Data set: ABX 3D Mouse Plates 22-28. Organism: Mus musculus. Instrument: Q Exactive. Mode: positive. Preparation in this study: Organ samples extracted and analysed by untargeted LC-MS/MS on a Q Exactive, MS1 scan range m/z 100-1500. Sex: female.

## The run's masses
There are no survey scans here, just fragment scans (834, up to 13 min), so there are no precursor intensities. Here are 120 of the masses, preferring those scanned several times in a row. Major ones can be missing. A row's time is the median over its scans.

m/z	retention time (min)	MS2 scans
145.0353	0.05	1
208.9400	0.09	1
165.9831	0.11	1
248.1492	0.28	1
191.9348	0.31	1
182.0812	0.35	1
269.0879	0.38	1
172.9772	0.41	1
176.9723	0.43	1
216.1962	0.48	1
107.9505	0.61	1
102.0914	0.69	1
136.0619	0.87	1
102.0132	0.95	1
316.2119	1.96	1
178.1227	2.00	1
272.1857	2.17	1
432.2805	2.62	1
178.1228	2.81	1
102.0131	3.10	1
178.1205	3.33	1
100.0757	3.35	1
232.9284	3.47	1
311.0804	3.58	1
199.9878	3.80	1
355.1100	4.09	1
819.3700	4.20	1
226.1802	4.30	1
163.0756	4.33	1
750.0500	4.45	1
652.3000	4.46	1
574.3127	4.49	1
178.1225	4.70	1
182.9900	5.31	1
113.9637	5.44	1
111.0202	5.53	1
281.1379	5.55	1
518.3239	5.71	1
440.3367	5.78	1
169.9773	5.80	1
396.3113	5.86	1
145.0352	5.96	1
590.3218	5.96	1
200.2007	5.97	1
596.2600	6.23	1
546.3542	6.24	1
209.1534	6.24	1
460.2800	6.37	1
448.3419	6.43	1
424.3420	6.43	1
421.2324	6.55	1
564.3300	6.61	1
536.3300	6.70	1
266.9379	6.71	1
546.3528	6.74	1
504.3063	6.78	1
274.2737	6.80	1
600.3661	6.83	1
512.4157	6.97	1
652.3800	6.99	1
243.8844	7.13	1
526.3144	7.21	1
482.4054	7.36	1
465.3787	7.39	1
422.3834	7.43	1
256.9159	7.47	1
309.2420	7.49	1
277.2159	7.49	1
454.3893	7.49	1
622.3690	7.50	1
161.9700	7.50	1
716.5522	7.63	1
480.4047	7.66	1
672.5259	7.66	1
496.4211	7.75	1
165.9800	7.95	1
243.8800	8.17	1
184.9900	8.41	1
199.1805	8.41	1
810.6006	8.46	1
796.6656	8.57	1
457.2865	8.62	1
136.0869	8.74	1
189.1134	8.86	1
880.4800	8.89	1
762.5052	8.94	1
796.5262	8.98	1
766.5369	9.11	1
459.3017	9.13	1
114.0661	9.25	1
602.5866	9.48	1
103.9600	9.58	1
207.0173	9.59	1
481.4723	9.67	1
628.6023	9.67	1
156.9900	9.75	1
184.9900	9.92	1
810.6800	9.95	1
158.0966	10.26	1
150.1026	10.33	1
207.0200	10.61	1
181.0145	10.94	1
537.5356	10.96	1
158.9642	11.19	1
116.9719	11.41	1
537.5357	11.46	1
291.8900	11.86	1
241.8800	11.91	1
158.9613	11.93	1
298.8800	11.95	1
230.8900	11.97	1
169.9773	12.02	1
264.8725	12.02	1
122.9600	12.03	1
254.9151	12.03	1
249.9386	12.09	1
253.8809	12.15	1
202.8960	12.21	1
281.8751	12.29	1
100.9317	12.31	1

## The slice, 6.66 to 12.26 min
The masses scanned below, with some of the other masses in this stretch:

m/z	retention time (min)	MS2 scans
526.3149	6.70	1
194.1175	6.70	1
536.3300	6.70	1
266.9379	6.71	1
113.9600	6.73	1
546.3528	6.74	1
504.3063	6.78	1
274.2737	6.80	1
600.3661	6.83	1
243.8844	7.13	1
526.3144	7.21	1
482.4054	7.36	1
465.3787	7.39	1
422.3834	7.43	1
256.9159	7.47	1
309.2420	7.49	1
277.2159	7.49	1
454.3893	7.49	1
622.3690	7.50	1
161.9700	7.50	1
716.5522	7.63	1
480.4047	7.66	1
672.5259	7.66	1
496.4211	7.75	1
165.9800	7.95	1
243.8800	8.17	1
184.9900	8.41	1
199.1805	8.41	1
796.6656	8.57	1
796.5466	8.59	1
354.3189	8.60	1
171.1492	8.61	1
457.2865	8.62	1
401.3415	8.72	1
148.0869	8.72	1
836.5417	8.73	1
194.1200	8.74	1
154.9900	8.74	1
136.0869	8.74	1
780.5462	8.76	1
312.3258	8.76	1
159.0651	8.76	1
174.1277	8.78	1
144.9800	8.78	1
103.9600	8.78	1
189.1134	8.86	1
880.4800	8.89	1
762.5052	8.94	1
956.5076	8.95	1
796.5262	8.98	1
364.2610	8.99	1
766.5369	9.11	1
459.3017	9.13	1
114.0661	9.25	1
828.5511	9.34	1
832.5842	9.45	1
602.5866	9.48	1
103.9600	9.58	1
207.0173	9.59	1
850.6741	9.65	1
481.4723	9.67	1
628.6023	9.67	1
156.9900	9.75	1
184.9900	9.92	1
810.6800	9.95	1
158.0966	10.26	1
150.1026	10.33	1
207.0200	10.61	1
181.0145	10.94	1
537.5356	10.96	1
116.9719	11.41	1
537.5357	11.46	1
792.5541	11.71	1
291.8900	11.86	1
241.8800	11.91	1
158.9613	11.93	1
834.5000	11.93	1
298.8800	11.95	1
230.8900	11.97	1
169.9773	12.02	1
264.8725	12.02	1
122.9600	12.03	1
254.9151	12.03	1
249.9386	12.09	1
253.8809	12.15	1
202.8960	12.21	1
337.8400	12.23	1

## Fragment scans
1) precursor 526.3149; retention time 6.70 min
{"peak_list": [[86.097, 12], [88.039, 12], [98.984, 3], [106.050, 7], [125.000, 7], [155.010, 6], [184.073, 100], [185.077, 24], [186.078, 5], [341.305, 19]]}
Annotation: Tentatively the lipid LPS 18:0 (C24H48NO9P, [M+H]+).
Peak formulas, by exact mass: 86.097 C5H12N+; 88.039 C3H6NO2+; 106.050 C3H8NO3+; 125.000 C2H6O4P+; 155.010 C3H8O5P+; 184.073 C5H15NO4P+; 341.305 C21H41O3+ (loss of C3H8NO6P)

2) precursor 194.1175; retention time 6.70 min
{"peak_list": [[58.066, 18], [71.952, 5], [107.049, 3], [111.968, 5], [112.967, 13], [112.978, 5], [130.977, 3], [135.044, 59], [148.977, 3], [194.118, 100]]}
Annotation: [M]+ of C11H16NO2; best candidate, uncertain: (4-carboxyphenyl)methyl-trimethylazanium, C[N+](C)(C)Cc1ccc(C(=O)O)cc1.
Peak formulas, by exact mass: 58.066 C3H8N+ (loss of C8H8O2); 107.049 C7H7O+ (loss of C4H9NO); 135.044 C8H7O2+ (loss of C3H9N); 194.118 precursor
Candidates for C11H16NO2 [M]+, with the chance of each: (4-carboxyphenyl)methyl-trimethylazanium, C[N+](C)(C)Cc1ccc(C(=O)O)cc1 0.53; something else 0.47

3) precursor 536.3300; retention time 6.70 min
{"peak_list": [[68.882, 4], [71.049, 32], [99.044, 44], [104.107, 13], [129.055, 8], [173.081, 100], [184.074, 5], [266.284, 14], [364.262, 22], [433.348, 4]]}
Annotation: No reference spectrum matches. Formula: undetermined. Small ions: 129.055 C6H9O3+, 104.107 C5H14NO+, 99.044 C5H7O2+, 71.049 C4H7O+.

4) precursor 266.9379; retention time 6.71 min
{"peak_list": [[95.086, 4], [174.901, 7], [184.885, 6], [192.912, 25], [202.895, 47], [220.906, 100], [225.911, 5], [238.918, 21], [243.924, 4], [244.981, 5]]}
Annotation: Likely inorganic or metal-containing ion.

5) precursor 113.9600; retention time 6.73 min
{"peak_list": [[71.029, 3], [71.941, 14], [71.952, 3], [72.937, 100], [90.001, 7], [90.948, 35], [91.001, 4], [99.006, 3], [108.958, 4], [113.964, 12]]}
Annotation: Likely inorganic or metal-containing ion.

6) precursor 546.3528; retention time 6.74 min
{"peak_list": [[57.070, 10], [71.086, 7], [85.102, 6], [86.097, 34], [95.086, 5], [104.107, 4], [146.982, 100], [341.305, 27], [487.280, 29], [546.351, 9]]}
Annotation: Ion C26H54NNaO7P+, likely [M+Na]+ of C26H54NO7P; structure open. Likely class: Glycerophospholipids.
Peak formulas, by exact mass: 57.070 C4H9+; 71.086 C5H11+; 85.102 C6H13+; 86.097 C5H12N+; 95.086 C7H11+; 146.982 C2H5NaO4P+; 341.305 C21H41O3+; 487.280 C23H45NaO7P+ (loss of C3H9N); 546.351 precursor

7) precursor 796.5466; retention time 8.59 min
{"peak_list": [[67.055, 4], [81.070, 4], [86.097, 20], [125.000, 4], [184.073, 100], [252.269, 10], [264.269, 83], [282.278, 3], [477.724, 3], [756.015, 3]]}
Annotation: Best ion formula, uncertain: C44H79NO9P+. This scan alone may not settle the call.
Peak formulas, by exact mass: 86.097 C5H12N+; 184.073 C5H15NO4P+; 252.269 C17H34N+; 264.269 C18H34N+

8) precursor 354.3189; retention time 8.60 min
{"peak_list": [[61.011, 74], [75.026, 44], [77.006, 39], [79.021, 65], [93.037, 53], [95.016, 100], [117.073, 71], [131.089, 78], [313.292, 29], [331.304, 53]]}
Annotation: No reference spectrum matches. Formula: undetermined.

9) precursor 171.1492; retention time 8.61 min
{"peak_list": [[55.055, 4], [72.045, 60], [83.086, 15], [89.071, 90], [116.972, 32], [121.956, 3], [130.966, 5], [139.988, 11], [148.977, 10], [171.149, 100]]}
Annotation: [M+H]+ of C9H18N2O; best candidate, uncertain: 3-Cyclohexyl-1,1-dimethylurea, CN(C)C(=O)NC1CCCCC1.
Peak formulas, by exact mass: 55.055 C4H7+ (loss of C5H12N2O); 72.045 C3H6NO+ (loss of C6H13N); 83.086 C6H11+ (loss of C3H8N2O); 89.071 C3H9N2O+ (loss of C6H10); 171.149 precursor
Candidates for C9H18N2O [M+H]+, with the chance of each: 3-Cyclohexyl-1,1-dimethylurea, CN(C)C(=O)NC1CCCCC1 0.58; something else 0.42

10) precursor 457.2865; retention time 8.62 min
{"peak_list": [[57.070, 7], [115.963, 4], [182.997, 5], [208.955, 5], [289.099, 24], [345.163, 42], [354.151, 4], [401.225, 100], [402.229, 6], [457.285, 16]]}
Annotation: Best ion formula, uncertain: C28H42O3P+.
Peak formulas, by exact mass: 57.070 C4H9+; 289.099 C16H18O3P+ (loss of C12H24); 345.163 C20H26O3P+ (loss of C8H16); 401.225 C24H34O3P+ (loss of C4H8); 457.285 precursor
Candidates for C28H41O3P [M+H]+, with the chance of each: CC(C)(C)c1cc(C(C)(C)C)c2op(O)oc3c(C(C)(C)C)cc(C(C)(C)C)cc3c2c1 0.27; something else 0.73

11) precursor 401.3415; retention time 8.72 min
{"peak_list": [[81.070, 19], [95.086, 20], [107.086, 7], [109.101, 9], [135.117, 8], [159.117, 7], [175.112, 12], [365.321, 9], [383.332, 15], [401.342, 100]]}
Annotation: Likely 7-Oxocholesterol, CC(C)CCCC(C)C1CCC2C3C(=O)C=C4CC(O)CCC4(C)C3CCC12C or a close isomer (C27H44O2, [M+H]+). Likely class: Steroids and steroid derivatives.
Peak formulas, by exact mass: 81.070 C6H9+; 95.086 C7H11+; 107.086 C8H11+; 109.101 C8H13+; 135.117 C10H15+; 159.117 C12H15+; 175.112 C12H15O+; 365.321 C27H41+ (loss of 2 H2O); 383.332 C27H43O+ (loss of H2O); 401.342 precursor
Candidates for C27H44O2 [M+H]+, with the chance of each: 7-Oxocholesterol, CC(C)CCCC(C)C1CCC2C3C(=O)C=C4CC(O)CCC4(C)C3CCC12C 0.45; CC(C)CCCC(C)C1CCC2C3C(=O)C4OC45CCCCC5(C)C3CCC12C 0.06; 7-Dehydrocholesterol 5,6-oxide, CC(C)CCCC(C)C1CCC2C3=CC4OC45CC(O)CCC5(C)C3CCC21C 0.04; something else 0.45

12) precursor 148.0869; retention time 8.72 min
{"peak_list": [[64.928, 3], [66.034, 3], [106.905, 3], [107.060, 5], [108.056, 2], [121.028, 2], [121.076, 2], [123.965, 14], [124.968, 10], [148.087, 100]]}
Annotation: Ion formula C8H10N3+; adduct and structure open.

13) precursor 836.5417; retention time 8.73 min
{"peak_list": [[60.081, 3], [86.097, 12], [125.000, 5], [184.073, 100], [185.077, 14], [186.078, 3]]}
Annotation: Ion C46H79NO10P+, likely [M+H]+ of C46H78NO10P; structure open. Likely class: Glycerophospholipids. This scan alone may not settle the call.
Peak formulas, by exact mass: 86.097 C5H12N+; 125.000 C2H6O4P+; 184.073 C5H15NO4P+

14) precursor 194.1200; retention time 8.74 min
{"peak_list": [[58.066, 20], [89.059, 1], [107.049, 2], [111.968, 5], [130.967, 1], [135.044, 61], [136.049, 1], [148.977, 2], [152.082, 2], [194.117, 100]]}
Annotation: Ion C11H16NO2+, likely [M+H]+ of C11H15NO2; structure open.
Peak formulas, by exact mass: 58.066 C3H8N+ (loss of C8H8O2); 135.044 C8H7O2+ (loss of C3H9N); 194.117 precursor
Candidates for C11H15NO2 [M+H]+, with the chance of each: Butyl 4-aminobenzoate, CCCCOC(=O)c1ccc(N)cc1 0.35; pentyl pyridine-4-carboxylate, CCCCCOC(=O)c1ccncc1 0.04; something else 0.61

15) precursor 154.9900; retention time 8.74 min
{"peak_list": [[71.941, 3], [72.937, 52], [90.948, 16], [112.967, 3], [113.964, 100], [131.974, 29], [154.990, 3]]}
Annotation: Likely inorganic or metal-containing ion.

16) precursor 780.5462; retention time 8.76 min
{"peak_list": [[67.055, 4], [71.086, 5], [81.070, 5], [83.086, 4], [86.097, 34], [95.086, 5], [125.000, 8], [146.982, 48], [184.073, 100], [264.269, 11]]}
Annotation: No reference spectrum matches. Formula: undetermined. Small ions: 95.086 C7H11+, 86.097 C5H12N+.

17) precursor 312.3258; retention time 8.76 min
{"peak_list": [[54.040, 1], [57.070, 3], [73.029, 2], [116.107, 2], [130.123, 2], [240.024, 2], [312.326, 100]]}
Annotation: Ion C20H42NO+, likely [M+H]+ of C20H41NO; structure open.
Peak formulas, by exact mass: 57.070 C4H9+; 116.107 C6H14NO+ (loss of C14H28); 130.123 C7H16NO+ (loss of C13H26); 312.326 precursor
Candidates for C20H41NO [M+H]+, with the chance of each: N,N-dimethyloctadecanamide, CCCCCCCCCCCCCCCCCC(=O)N(C)C 0.08; 2,6-dimethyl-4-tetradecylmorpholine, CCCCCCCCCCCCCCN1CC(C)OC(C)C1 0.07; something else 0.85

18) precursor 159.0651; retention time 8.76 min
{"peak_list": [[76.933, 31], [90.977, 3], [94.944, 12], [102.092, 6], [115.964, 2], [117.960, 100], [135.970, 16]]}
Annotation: Likely inorganic or metal-containing ion.

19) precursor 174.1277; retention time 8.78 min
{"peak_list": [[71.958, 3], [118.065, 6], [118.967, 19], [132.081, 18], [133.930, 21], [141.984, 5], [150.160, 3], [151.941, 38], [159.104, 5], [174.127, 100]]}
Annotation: Ion formula C12H16N+; adduct and structure open. This scan alone may not settle the call.

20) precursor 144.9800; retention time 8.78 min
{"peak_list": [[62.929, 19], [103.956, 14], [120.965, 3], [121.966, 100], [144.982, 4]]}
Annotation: Likely inorganic or metal-containing ion. This scan alone may not settle the call.

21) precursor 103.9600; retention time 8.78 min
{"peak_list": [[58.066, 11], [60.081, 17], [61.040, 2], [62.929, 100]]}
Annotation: Likely inorganic or metal-containing ion.

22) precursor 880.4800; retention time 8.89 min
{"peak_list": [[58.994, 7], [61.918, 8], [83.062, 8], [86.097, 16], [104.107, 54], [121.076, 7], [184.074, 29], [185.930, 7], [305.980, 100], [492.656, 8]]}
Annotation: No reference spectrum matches. Formula: undetermined. Small ions: 121.076 C7H9N2+, 104.107 C5H14NO+, 86.097 C5H12N+.

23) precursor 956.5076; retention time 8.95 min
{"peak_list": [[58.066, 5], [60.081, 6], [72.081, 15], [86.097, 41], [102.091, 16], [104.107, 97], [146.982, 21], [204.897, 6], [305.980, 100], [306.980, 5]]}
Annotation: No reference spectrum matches. Formula: undetermined. Small ions: 104.107 C5H14NO+, 102.091 C5H12NO+, 86.097 C5H12N+, 72.081 C4H10N+, 60.081 C3H10N+, 58.066 C3H8N+.

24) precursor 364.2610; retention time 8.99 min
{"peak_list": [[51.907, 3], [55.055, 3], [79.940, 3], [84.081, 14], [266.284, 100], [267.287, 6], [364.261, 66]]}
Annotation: Probably SPBP 18:0;O2, C18H40NO5P, as [M+H-H2O]+.
Peak formulas, by exact mass: 84.081 C5H10N+; 266.284 C18H36N+ (loss of H3PO4); 364.261 precursor

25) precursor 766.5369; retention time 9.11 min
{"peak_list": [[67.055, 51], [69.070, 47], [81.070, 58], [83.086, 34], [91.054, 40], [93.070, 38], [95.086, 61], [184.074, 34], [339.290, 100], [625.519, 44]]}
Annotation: Ion formula C43H77NO8P+; adduct and structure open. Likely class: Glycerophospholipids.
Peak formulas, by exact mass: 67.055 C5H7+; 69.070 C5H9+; 81.070 C6H9+; 83.086 C6H11+; 91.054 C7H7+; 93.070 C7H9+; 95.086 C7H11+; 184.074 C5H15NO4P+; 339.290 C21H39O3+; 625.519 C41H69O4+ (loss of C2H8NO4P)

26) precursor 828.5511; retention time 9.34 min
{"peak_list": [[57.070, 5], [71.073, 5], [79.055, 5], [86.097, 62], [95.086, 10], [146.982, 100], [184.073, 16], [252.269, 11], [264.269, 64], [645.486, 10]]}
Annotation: Best ion formula, uncertain: C46H80NNaO8P+.
Peak formulas, by exact mass: 57.070 C4H9+; 79.055 C6H7+; 86.097 C5H12N+; 95.086 C7H11+; 146.982 C2H5NaO4P+; 252.269 C17H34N+; 264.269 C18H34N+

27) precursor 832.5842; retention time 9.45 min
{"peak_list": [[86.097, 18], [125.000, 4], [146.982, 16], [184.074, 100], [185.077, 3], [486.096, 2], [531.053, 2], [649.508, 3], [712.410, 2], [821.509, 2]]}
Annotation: Best ion formula, uncertain: C46H84NNaO8P+. Likely class: Glycerophospholipids. Another ion of the same compound would help confirm this.
Peak formulas, by exact mass: 86.097 C5H12N+; 146.982 C2H5NaO4P+

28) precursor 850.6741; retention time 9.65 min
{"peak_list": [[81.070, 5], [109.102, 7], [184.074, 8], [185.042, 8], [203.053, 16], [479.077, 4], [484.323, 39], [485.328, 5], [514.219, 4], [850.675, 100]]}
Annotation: Ion C48H93NNaO9+, likely [M+Na]+ of C48H93NO9; structure open.
Peak formulas, by exact mass: 81.070 C6H9+; 109.102 C8H13+; 185.042 C6H10NaO5+; 203.053 C6H12NaO6+; 484.323 C24H47NNaO7+; 850.675 precursor

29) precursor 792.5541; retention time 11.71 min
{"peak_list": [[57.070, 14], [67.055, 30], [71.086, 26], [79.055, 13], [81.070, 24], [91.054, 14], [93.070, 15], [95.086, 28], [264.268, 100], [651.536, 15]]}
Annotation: Best ion formula, uncertain: C45H79NO8P+. Likely class: Glycerophospholipids.
Peak formulas, by exact mass: 57.070 C4H9+; 67.055 C5H7+; 71.086 C5H11+; 79.055 C6H7+; 81.070 C6H9+; 91.054 C7H7+; 93.070 C7H9+; 95.086 C7H11+; 264.268 C18H34N+; 651.536 C43H71O4+ (loss of C2H8NO4P)

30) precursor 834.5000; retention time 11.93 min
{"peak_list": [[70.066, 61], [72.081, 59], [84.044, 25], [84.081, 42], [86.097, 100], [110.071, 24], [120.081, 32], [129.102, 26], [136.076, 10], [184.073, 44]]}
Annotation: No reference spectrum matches. Formula: undetermined. Small ions: 136.076 C8H10NO+, 129.102 C6H13N2O+, 120.081 C8H10N+, 110.071 C5H8N3+, 86.097 C5H12N+, 84.081 C5H10N+, 84.044 C4H6NO+, 72.081 C4H10N+, 70.066 C4H8N+.

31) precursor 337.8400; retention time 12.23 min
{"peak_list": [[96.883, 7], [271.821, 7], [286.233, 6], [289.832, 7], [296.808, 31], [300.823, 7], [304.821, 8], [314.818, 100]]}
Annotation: Likely inorganic or metal-containing ion.

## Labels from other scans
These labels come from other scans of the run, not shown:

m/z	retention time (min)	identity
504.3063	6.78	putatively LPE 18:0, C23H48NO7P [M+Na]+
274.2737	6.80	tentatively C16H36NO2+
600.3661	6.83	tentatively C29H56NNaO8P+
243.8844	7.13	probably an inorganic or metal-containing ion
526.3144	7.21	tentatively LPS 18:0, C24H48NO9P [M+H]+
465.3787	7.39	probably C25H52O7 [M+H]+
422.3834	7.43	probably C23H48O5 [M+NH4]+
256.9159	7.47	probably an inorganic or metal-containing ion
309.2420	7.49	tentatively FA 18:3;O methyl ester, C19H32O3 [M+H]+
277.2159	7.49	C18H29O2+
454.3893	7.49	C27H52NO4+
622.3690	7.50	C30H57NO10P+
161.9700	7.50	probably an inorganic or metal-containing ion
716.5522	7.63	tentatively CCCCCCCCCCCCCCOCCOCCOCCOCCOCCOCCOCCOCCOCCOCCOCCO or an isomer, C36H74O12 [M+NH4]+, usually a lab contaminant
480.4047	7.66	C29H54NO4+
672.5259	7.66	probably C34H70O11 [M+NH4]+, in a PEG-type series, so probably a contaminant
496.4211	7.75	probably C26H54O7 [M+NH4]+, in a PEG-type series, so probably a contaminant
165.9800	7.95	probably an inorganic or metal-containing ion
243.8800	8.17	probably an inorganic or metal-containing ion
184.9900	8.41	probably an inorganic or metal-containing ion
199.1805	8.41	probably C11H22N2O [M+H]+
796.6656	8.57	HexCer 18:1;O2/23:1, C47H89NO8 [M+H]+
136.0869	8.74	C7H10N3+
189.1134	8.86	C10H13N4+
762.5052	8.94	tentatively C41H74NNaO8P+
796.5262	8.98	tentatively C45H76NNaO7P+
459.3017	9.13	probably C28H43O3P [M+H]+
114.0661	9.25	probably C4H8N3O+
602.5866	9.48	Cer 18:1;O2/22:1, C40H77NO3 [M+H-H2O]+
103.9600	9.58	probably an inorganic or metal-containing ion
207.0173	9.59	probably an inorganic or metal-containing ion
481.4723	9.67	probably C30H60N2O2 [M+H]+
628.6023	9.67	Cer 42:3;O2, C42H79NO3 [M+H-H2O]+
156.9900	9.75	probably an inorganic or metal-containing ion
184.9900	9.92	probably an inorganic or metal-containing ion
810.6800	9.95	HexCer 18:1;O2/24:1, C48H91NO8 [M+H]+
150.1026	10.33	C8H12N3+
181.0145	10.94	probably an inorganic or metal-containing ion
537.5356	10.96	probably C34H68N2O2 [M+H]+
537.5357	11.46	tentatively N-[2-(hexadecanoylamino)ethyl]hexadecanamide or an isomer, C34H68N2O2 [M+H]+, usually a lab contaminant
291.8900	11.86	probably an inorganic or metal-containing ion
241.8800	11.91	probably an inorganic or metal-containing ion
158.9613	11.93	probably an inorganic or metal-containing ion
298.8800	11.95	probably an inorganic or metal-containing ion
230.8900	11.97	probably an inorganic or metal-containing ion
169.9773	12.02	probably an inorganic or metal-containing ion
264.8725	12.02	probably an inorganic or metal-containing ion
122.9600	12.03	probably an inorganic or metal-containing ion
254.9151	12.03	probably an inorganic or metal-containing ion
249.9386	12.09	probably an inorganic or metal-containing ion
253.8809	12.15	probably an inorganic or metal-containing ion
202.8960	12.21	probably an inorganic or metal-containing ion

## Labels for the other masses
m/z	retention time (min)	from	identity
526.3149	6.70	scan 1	tentatively LPS 18:0, C24H48NO9P [M+H]+
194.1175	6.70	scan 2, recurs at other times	tentatively (4-carboxyphenyl)methyl-trimethylazanium, C11H16NO2 [M]+, usually a lab contaminant (perhaps background, or a peak's tail)
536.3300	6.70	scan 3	not assigned
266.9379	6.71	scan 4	probably an inorganic or metal-containing ion
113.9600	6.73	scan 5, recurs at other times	probably an inorganic or metal-containing ion (perhaps background, or a peak's tail)
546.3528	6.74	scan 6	probably C26H54NO7P [M+Na]+
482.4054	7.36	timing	probably [M+NH4]+ of the molecule that gives 465.3787 (C25H52O7)
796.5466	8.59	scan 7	tentatively C44H79NO9P+
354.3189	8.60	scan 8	not assigned
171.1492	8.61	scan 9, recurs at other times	tentatively 3-Cyclohexyl-1,1-dimethylurea, C9H18N2O [M+H]+ (perhaps background, or a peak's tail)
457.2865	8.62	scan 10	tentatively C28H42O3P+
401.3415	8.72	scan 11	likely 7-Oxocholesterol or an isomer, C27H44O2 [M+H]+
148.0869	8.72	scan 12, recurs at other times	probably C8H10N3+ (perhaps background, or a peak's tail)
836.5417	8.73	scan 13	probably C46H78NO10P [M+H]+
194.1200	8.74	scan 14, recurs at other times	probably C11H15NO2 [M+H]+ (perhaps background, or a peak's tail)
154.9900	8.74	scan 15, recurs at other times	probably an inorganic or metal-containing ion (perhaps background, or a peak's tail)
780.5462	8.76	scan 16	not assigned
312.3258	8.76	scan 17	probably C20H41NO [M+H]+
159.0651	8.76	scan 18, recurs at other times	probably an inorganic or metal-containing ion (perhaps background, or a peak's tail)
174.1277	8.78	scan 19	probably C12H16N+
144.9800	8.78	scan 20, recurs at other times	probably an inorganic or metal-containing ion (perhaps background, or a peak's tail)
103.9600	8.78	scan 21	probably an inorganic or metal-containing ion
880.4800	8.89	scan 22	not assigned
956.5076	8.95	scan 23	not assigned
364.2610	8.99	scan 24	likely SPBP 18:0;O2, C18H40NO5P [M+H-H2O]+
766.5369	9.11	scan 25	C43H77NO8P+
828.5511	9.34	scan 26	tentatively C46H80NNaO8P+
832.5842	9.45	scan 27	tentatively C46H84NNaO8P+
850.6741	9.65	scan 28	probably C48H93NO9 [M+Na]+
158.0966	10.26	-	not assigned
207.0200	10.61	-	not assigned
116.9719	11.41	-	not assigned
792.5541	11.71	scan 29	tentatively C45H79NO8P+
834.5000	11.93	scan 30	not assigned
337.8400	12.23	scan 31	probably an inorganic or metal-containing ion

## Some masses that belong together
- At 7.39 min, 2 masses probably come from one molecule, C25H52O7: 465.3787 [M+H]+ and 482.4054 [M+NH4]+.